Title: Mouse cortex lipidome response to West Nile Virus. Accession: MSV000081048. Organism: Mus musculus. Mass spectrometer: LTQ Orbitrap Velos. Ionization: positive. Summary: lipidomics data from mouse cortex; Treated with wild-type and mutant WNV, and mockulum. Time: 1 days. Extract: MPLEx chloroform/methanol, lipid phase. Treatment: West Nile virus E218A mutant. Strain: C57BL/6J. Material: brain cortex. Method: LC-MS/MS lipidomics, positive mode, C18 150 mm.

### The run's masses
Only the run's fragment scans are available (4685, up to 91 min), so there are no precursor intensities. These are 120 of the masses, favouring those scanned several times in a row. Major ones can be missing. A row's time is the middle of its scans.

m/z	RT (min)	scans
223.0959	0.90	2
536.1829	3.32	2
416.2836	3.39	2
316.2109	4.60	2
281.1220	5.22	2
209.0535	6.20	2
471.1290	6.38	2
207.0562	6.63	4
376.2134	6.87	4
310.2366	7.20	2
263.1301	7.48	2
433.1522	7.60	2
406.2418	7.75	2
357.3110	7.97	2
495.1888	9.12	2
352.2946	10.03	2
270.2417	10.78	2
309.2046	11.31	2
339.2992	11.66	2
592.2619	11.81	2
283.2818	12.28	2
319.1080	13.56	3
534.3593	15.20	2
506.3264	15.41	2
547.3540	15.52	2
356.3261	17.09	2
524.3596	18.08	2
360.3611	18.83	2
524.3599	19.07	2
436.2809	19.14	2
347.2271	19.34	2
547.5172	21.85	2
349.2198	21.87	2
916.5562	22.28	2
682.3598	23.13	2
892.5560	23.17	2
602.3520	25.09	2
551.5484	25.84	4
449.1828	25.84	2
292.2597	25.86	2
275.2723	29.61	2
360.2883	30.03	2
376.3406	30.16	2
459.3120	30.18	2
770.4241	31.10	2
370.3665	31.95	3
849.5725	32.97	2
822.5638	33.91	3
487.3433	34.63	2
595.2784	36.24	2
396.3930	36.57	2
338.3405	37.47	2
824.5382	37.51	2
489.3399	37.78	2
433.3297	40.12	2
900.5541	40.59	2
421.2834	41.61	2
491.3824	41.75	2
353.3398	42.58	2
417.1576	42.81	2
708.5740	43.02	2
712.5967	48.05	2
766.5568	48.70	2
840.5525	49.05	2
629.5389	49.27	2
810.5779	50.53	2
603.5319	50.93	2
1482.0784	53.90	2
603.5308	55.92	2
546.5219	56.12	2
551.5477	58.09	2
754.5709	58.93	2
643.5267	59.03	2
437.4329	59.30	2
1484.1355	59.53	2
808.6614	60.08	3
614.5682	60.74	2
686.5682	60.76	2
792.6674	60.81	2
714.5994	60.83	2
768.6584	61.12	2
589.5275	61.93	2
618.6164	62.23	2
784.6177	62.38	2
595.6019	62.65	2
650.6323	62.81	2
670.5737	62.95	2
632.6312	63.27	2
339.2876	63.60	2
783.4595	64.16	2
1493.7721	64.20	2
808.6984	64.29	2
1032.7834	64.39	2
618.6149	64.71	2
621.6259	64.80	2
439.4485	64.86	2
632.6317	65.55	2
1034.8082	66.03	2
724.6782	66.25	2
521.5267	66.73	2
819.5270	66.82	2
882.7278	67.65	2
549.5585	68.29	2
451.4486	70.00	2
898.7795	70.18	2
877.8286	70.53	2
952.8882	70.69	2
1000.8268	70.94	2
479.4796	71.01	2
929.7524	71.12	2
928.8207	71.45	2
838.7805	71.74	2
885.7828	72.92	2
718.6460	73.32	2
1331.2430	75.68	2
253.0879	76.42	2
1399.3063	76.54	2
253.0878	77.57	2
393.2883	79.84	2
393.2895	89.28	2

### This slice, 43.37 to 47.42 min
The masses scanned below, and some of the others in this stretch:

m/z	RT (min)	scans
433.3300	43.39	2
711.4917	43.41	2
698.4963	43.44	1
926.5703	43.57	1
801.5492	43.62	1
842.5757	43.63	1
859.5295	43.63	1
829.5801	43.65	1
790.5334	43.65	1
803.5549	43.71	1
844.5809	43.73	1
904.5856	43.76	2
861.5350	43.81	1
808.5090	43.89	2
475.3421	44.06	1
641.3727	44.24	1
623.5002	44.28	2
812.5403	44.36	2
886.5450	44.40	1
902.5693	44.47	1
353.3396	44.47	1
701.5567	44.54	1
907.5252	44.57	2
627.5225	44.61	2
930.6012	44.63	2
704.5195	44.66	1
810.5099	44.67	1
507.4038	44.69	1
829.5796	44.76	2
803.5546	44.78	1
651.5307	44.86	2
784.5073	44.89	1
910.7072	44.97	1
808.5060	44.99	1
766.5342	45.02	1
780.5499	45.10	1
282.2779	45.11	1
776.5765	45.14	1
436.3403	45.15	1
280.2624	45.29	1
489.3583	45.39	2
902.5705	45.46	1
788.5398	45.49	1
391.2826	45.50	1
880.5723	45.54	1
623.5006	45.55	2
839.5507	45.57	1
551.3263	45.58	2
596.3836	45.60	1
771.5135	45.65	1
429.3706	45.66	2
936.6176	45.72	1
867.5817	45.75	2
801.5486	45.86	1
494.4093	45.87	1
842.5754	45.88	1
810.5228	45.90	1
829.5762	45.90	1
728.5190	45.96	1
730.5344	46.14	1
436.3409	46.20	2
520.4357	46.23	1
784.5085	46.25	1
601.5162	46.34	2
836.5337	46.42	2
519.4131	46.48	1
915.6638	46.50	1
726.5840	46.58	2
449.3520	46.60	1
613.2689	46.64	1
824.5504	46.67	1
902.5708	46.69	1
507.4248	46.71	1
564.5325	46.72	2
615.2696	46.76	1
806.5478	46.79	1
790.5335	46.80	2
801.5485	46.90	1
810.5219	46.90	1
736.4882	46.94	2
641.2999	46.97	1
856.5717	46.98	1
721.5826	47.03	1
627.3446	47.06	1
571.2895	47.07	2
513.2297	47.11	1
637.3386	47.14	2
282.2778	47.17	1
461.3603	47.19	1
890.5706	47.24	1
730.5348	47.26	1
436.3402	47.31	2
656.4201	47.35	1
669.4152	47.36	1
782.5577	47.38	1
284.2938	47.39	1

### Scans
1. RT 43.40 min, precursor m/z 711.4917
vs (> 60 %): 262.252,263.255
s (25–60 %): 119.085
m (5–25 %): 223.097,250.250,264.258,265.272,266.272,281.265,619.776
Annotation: Fragments with one fitting formula: 119.085 C9H11+.

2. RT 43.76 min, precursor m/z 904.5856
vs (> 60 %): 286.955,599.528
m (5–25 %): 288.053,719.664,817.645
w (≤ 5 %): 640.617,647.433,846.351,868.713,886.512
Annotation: Ion formula probably C47H87NO13P+.
Assigned peaks: m/z 288.053 C15H13O4P+•

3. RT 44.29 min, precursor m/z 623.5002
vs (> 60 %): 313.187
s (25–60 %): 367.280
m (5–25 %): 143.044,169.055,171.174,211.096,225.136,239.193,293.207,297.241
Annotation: The ion is C41H67O4+. This scan alone may not settle the call. Much of the strong signal is not assigned to this ion.

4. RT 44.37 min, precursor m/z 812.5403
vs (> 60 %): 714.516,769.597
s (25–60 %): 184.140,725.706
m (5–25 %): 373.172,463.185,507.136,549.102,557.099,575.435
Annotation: Ion formula probably C44H79NO10P+. Much of the strong signal is not assigned to this ion.

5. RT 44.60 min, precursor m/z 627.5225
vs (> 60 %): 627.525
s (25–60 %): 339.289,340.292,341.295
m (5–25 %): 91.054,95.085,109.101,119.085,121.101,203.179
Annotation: Fragments with one fitting formula: 121.101 C9H13+, 119.085 C9H11+, 109.101 C8H13+, 95.085 C7H11+, 91.054 C7H7+. Commonly read as 91.054 (benzyl or tropylium), though other structures fit.

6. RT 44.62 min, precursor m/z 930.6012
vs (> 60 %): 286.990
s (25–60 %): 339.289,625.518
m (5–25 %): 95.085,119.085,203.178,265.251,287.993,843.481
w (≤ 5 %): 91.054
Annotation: A weak lead: PI 40:5, C49H85O13P, [M+NH4]+.
Assigned peaks: m/z 91.054 C7H7+; m/z 95.085 C7H11+; m/z 119.085 C9H11+; m/z 203.178 C15H23+; m/z 265.251 C18H33O+; m/z 339.289 C21H39O3+; m/z 625.518 C41H69O4+

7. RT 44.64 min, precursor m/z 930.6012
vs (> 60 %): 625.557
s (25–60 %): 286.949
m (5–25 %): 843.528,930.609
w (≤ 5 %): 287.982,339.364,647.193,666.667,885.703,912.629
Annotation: Ion formula probably C49H89NO13P+. This scan alone may not settle the call.

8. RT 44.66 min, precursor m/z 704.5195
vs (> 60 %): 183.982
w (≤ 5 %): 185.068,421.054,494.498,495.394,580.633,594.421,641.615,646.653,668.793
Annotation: Ion formula probably C38H75NO8P+. This scan alone may not settle the call. Much of the strong signal is not assigned to this ion.

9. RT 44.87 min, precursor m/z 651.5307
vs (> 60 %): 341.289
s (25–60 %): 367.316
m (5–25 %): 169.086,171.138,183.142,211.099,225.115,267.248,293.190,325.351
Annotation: The ion is C43H71O4+. This scan alone may not settle the call. Much of the strong signal is not assigned to this ion.

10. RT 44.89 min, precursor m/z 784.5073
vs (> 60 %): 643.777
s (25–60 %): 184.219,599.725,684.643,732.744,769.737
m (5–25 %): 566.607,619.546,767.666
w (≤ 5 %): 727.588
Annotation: Ion formula probably C42H75NO10P+. This scan alone may not settle the call. Much of the strong signal is not assigned to this ion.

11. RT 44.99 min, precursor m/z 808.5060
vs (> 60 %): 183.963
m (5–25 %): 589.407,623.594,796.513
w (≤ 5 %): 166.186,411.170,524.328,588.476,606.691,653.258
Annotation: Likely formula C44H74NO10P ([M+H]+, ion C44H75NO10P+). Likely class: Glycerophospholipids. This scan alone may not settle the call.
Assigned peaks: m/z 411.170 C24H28O4P+

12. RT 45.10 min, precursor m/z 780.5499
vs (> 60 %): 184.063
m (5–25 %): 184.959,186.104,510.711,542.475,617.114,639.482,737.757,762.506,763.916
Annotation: Ion formula probably C44H79NO8P+.

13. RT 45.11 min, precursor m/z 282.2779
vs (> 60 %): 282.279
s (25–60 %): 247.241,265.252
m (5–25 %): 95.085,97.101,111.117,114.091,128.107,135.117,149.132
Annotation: A weak lead: FA 18:1 amide, C18H35NO, [M+H]+.
Assigned peaks: m/z 95.085 C7H11+ (C11H25NO lost); m/z 97.101 C7H13+ (C11H23NO lost); m/z 111.117 C8H15+ (C10H21NO lost); m/z 114.091 C6H12NO+ (C12H24 lost); m/z 128.107 C7H14NO+ (C11H22 lost); m/z 135.117 C10H15+; m/z 149.132 C11H17+; m/z 247.241 C18H31+ (H2O + NH3 lost); m/z 265.252 C18H33O+ (NH3 lost); m/z 282.279 C18H36NO+ (precursor)

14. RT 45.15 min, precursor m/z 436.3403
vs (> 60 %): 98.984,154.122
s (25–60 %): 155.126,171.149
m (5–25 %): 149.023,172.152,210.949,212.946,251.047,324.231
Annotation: Ion formula probably C26H46NO4+. This scan alone may not settle the call. Much of the strong signal is not assigned to this ion.

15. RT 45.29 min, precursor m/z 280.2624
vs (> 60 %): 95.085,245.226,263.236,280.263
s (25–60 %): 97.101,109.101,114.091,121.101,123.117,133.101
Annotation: Likely the lipid FA 18:2 amide (C18H33NO, [M+H]+).
Assigned peaks: m/z 95.085 C7H11+ (C11H23NO lost); m/z 97.101 C7H13+ (C11H21NO lost); m/z 109.101 C8H13+ (C10H21NO lost); m/z 114.091 C6H12NO+ (C12H22 lost); m/z 121.101 C9H13+ (C9H21NO lost); m/z 123.117 C9H15+ (C9H19NO lost); m/z 133.101 C10H13+; m/z 245.226 C18H29+ (H2O + NH3 lost); m/z 263.236 C18H31O+ (NH3 lost); m/z 280.263 C18H34NO+ (precursor)

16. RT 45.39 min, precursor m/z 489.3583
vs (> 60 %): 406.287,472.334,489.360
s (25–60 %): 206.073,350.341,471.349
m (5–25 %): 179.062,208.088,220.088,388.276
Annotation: Neutral losses: NH3 to 472.334, H2O to 471.349. Formula candidates: C30H50ClN2O+, score 0.27.

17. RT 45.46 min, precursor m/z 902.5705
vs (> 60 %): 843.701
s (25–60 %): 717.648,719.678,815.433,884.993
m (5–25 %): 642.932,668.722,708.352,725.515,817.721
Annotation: Ion formula probably C47H85NO13P+. This scan alone may not settle the call. Much of the strong signal is not assigned to this ion.

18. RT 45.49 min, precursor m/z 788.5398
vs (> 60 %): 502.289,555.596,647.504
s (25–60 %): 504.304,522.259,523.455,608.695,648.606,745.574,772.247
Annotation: The ion is C42H79NO10P+.

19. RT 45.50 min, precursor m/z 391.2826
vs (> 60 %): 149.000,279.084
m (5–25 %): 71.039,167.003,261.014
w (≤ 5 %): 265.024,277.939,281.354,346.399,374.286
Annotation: Ion formula probably C24H39O4+. This scan alone may not settle the call. Much of the strong signal is not assigned to this ion.

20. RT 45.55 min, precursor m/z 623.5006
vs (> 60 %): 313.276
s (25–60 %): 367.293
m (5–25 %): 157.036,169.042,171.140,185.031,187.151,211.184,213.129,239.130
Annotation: The ion is C41H67O4+. This scan alone may not settle the call.

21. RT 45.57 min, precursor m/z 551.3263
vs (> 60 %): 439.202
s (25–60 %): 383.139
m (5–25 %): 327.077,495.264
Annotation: [M+H]+ of C34H47O4P; best candidate, uncertain: bis(2,4-ditert-butylphenyl) phenyl phosphate, CC(C)(C)c1ccc(OP(=O)(Oc2ccccc2)Oc2ccc(C(C)(C)C)cc2C(C)(C)C)c(C(C)(C)C)c1.
Assigned peaks: m/z 327.077 C18H16O4P+; m/z 383.139 C22H24O4P+ (C12H24 lost); m/z 439.202 C26H32O4P+ (C8H16 lost); m/z 495.264 C30H40O4P+ (C4H8 lost)
Possible structures for C34H47O4P [M+H]+ (probability): bis(2,4-ditert-butylphenyl) phenyl phosphate, CC(C)(C)c1ccc(OP(=O)(Oc2ccccc2)Oc2ccc(C(C)(C)C)cc2C(C)(C)C)c(C(C)(C)C)c1 (55%); not listed (45%)

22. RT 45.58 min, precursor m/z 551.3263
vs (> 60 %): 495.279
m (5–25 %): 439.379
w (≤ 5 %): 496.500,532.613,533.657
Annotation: The ion is C34H48O4P+. This scan alone may not settle the call.

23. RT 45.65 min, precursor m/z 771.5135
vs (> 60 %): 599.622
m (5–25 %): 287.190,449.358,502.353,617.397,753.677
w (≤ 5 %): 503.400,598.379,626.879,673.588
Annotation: Ion formula probably C42H76O10P+. Another ion of the same compound would help confirm this. Much of the strong signal is not assigned to this ion.

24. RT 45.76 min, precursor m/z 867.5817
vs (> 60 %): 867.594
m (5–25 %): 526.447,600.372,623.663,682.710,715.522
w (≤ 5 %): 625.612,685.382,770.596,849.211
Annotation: Ion formula probably C47H84N2O10P+. This scan alone may not settle the call.

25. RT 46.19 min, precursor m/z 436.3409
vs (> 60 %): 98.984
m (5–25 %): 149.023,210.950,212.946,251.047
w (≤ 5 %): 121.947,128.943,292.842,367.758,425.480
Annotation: Ion formula probably C26H46NO4+. Much of the strong signal is not assigned to this ion.

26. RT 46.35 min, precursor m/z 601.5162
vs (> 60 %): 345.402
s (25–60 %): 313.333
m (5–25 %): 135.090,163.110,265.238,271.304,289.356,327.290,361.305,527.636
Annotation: Ion formula probably C39H69O4+. This scan alone may not settle the call.

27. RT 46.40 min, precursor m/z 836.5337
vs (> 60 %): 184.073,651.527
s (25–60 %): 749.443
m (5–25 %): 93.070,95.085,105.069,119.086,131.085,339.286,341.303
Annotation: Fragments with one fitting formula: 131.085 C10H11+, 119.086 C9H11+, 105.069 C8H9+, 95.085 C7H11+, 93.070 C7H9+.

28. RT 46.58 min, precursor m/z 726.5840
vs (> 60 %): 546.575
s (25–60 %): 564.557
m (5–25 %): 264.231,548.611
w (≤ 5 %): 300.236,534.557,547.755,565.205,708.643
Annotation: The ion is C42H80NO8+. This scan alone may not settle the call.

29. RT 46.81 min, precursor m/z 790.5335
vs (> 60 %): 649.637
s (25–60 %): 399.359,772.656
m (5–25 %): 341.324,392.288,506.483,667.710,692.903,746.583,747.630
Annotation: Ion formula probably C45H77NO8P+. This scan alone may not settle the call.

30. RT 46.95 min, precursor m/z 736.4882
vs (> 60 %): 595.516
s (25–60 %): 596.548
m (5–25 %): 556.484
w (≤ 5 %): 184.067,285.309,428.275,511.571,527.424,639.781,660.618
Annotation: The ion is C41H71NO8P+. This scan alone may not settle the call.

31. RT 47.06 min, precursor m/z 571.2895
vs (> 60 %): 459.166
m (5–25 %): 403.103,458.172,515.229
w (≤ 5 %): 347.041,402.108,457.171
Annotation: [M+Na]+ of C27H50O7P2; best candidate, uncertain: Belfosdil, CCCCOP(=O)(CC(CCOc1ccccc1)CP(=O)(OCCCC)OCCCC)OCCCC.
Assigned peaks: m/z 403.103 C15H26NaO7P2+ (C12H24 lost); m/z 459.166 C19H34NaO7P2+ (C8H16 lost); m/z 515.229 C23H42NaO7P2+ (C4H8 lost)
Possible structures for C27H50O7P2 [M+Na]+ (probability): Belfosdil, CCCCOP(=O)(CC(CCOc1ccccc1)CP(=O)(OCCCC)OCCCC)OCCCC (57%); not listed (43%)

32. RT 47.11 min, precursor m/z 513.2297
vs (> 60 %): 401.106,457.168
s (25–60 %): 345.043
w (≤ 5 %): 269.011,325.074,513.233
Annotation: Neutral losses: C4H8 to 457.168. Formula candidates: C23H38NaO11+, score 0.18.

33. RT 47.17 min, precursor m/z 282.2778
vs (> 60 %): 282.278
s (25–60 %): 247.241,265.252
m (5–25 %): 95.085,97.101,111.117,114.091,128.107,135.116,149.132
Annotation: A weak lead: FA 18:1 amide, C18H35NO, [M+H]+.
Assigned peaks: m/z 95.085 C7H11+ (C11H25NO lost); m/z 97.101 C7H13+ (C11H23NO lost); m/z 111.117 C8H15+ (C10H21NO lost); m/z 114.091 C6H12NO+ (C12H24 lost); m/z 128.107 C7H14NO+ (C11H22 lost); m/z 135.116 C10H15+; m/z 149.132 C11H17+; m/z 247.241 C18H31+ (H2O + NH3 lost); m/z 265.252 C18H33O+ (NH3 lost); m/z 282.278 C18H36NO+ (precursor)

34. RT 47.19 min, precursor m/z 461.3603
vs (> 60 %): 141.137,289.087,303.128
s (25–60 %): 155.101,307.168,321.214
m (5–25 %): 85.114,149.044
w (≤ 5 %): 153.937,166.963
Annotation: Ion formula probably C29H49O4+. Another ion of the same compound would help confirm this. Much of the strong signal is not assigned to this ion.

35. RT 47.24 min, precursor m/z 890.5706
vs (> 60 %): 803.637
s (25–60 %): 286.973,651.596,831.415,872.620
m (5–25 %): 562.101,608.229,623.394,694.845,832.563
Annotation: Ion formula probably C46H85NO13P+. Another ion of the same compound would help confirm this. Much of the strong signal is not assigned to this ion.

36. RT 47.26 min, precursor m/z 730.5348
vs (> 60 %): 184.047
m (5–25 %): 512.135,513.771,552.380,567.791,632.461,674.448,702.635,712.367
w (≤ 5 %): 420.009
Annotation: Ion formula probably C40H77NO8P+.

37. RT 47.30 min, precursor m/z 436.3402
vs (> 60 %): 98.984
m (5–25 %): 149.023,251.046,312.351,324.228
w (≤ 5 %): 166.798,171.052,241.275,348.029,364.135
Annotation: Ion formula probably C26H46NO4+. Much of the strong signal is not assigned to this ion.

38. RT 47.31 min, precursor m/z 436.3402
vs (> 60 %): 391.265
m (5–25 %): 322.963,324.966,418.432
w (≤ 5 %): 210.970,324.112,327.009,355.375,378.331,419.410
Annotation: Ion formula probably C26H46NO4+. This scan alone may not settle the call. Much of the strong signal is not assigned to this ion.

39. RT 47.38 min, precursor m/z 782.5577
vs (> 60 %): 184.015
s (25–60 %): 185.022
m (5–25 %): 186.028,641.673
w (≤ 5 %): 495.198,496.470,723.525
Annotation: Ion formula probably C44H79NO8P+. The selected precursor is its M+2 isotope peak.

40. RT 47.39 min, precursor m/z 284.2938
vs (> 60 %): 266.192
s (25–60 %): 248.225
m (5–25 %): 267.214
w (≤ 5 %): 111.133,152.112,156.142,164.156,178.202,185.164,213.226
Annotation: Ion formula probably C18H38NO+.

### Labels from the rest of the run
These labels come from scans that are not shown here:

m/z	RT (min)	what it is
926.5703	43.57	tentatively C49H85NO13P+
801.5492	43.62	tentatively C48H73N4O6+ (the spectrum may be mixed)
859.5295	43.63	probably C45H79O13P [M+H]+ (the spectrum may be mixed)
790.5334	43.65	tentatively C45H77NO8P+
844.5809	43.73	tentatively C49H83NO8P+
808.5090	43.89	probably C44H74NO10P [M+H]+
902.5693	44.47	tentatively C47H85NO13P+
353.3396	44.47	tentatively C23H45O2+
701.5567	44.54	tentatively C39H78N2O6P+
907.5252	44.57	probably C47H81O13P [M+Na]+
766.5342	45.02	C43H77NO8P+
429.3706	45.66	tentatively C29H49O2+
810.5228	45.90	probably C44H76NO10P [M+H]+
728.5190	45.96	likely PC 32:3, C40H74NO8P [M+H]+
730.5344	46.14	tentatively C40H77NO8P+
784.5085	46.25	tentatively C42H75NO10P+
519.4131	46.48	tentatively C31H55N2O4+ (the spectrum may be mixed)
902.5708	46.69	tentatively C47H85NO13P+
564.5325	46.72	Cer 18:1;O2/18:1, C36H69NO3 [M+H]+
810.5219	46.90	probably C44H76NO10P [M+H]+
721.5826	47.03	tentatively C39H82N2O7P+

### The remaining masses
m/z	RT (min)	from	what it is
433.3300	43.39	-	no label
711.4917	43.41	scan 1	no label
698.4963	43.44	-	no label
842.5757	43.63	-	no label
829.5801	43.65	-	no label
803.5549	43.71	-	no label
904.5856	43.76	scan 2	tentatively C47H87NO13P+
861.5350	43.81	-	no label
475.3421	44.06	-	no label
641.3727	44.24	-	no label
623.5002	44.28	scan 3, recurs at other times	probably C41H67O4+ (the spectrum may be mixed) (perhaps background, or a peak's tail)
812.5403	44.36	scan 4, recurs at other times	tentatively C44H79NO10P+ (the spectrum may be mixed) (perhaps background, or a peak's tail)
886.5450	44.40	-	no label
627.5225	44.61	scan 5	no label
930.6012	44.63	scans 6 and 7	tentatively PI 40:5, C49H85O13P [M+NH4]+
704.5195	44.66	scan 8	tentatively C38H75NO8P+ (the spectrum may be mixed)
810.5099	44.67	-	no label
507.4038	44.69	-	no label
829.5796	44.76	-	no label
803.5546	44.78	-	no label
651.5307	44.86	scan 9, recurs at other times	probably C43H71O4+ (the spectrum may be mixed) (perhaps background, or a peak's tail)
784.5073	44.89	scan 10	tentatively C42H75NO10P+ (the spectrum may be mixed)
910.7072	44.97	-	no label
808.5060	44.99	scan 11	probably C44H74NO10P [M+H]+
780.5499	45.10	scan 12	tentatively C44H79NO8P+
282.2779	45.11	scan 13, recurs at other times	tentatively FA 18:1 amide, C18H35NO [M+H]+, usually a lab contaminant (perhaps background, or a peak's tail)
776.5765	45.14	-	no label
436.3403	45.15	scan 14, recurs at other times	tentatively C26H46NO4+ (the spectrum may be mixed) (perhaps background, or a peak's tail)
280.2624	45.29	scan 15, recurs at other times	likely FA 18:2 amide, C18H33NO [M+H]+ (perhaps background, or a peak's tail)
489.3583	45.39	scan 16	no label
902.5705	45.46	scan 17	tentatively C47H85NO13P+ (the spectrum may be mixed)
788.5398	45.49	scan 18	probably C42H79NO10P+
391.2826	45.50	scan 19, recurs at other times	tentatively C24H39O4+ (the spectrum may be mixed) (perhaps background, or a peak's tail)
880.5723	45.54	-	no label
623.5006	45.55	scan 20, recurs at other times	probably C41H67O4+ (perhaps background, or a peak's tail)
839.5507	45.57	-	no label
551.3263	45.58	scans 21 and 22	tentatively bis(2,4-ditert-butylphenyl) phenyl phosphate, C34H47O4P [M+H]+, usually a lab contaminant
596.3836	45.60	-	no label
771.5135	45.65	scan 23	tentatively C42H76O10P+ (the spectrum may be mixed)
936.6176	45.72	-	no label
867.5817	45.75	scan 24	tentatively C47H84N2O10P+
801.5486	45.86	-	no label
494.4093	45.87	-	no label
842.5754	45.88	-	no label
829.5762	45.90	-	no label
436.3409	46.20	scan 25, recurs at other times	tentatively C26H46NO4+ (the spectrum may be mixed) (perhaps background, or a peak's tail)
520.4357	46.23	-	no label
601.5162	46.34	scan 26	tentatively C39H69O4+
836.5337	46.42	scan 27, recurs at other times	no label (perhaps background, or a peak's tail)
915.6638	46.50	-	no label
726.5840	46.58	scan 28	probably C42H80NO8+
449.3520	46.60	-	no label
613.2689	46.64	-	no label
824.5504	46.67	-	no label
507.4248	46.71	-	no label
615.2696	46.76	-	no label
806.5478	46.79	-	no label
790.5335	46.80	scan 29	tentatively C45H77NO8P+
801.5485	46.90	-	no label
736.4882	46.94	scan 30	probably C41H71NO8P+
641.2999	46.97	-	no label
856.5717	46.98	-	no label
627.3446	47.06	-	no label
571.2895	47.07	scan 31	tentatively Belfosdil, C27H50O7P2 [M+Na]+
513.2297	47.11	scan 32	no label
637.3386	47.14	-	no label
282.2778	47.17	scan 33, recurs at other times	tentatively FA 18:1 amide, C18H35NO [M+H]+, usually a lab contaminant (perhaps background, or a peak's tail)
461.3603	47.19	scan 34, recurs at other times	tentatively C29H49O4+ (the spectrum may be mixed) (perhaps background, or a peak's tail)
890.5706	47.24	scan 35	tentatively C46H85NO13P+ (the spectrum may be mixed)
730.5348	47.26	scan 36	tentatively C40H77NO8P+
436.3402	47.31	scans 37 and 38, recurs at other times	tentatively C26H46NO4+ (the spectrum may be mixed) (perhaps background, or a peak's tail)
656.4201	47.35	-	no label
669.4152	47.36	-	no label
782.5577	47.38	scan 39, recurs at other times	perhaps an isotope peak of C44H79NO8P+ (perhaps background, or a peak's tail)
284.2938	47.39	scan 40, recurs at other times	tentatively C18H38NO+ (perhaps background, or a peak's tail)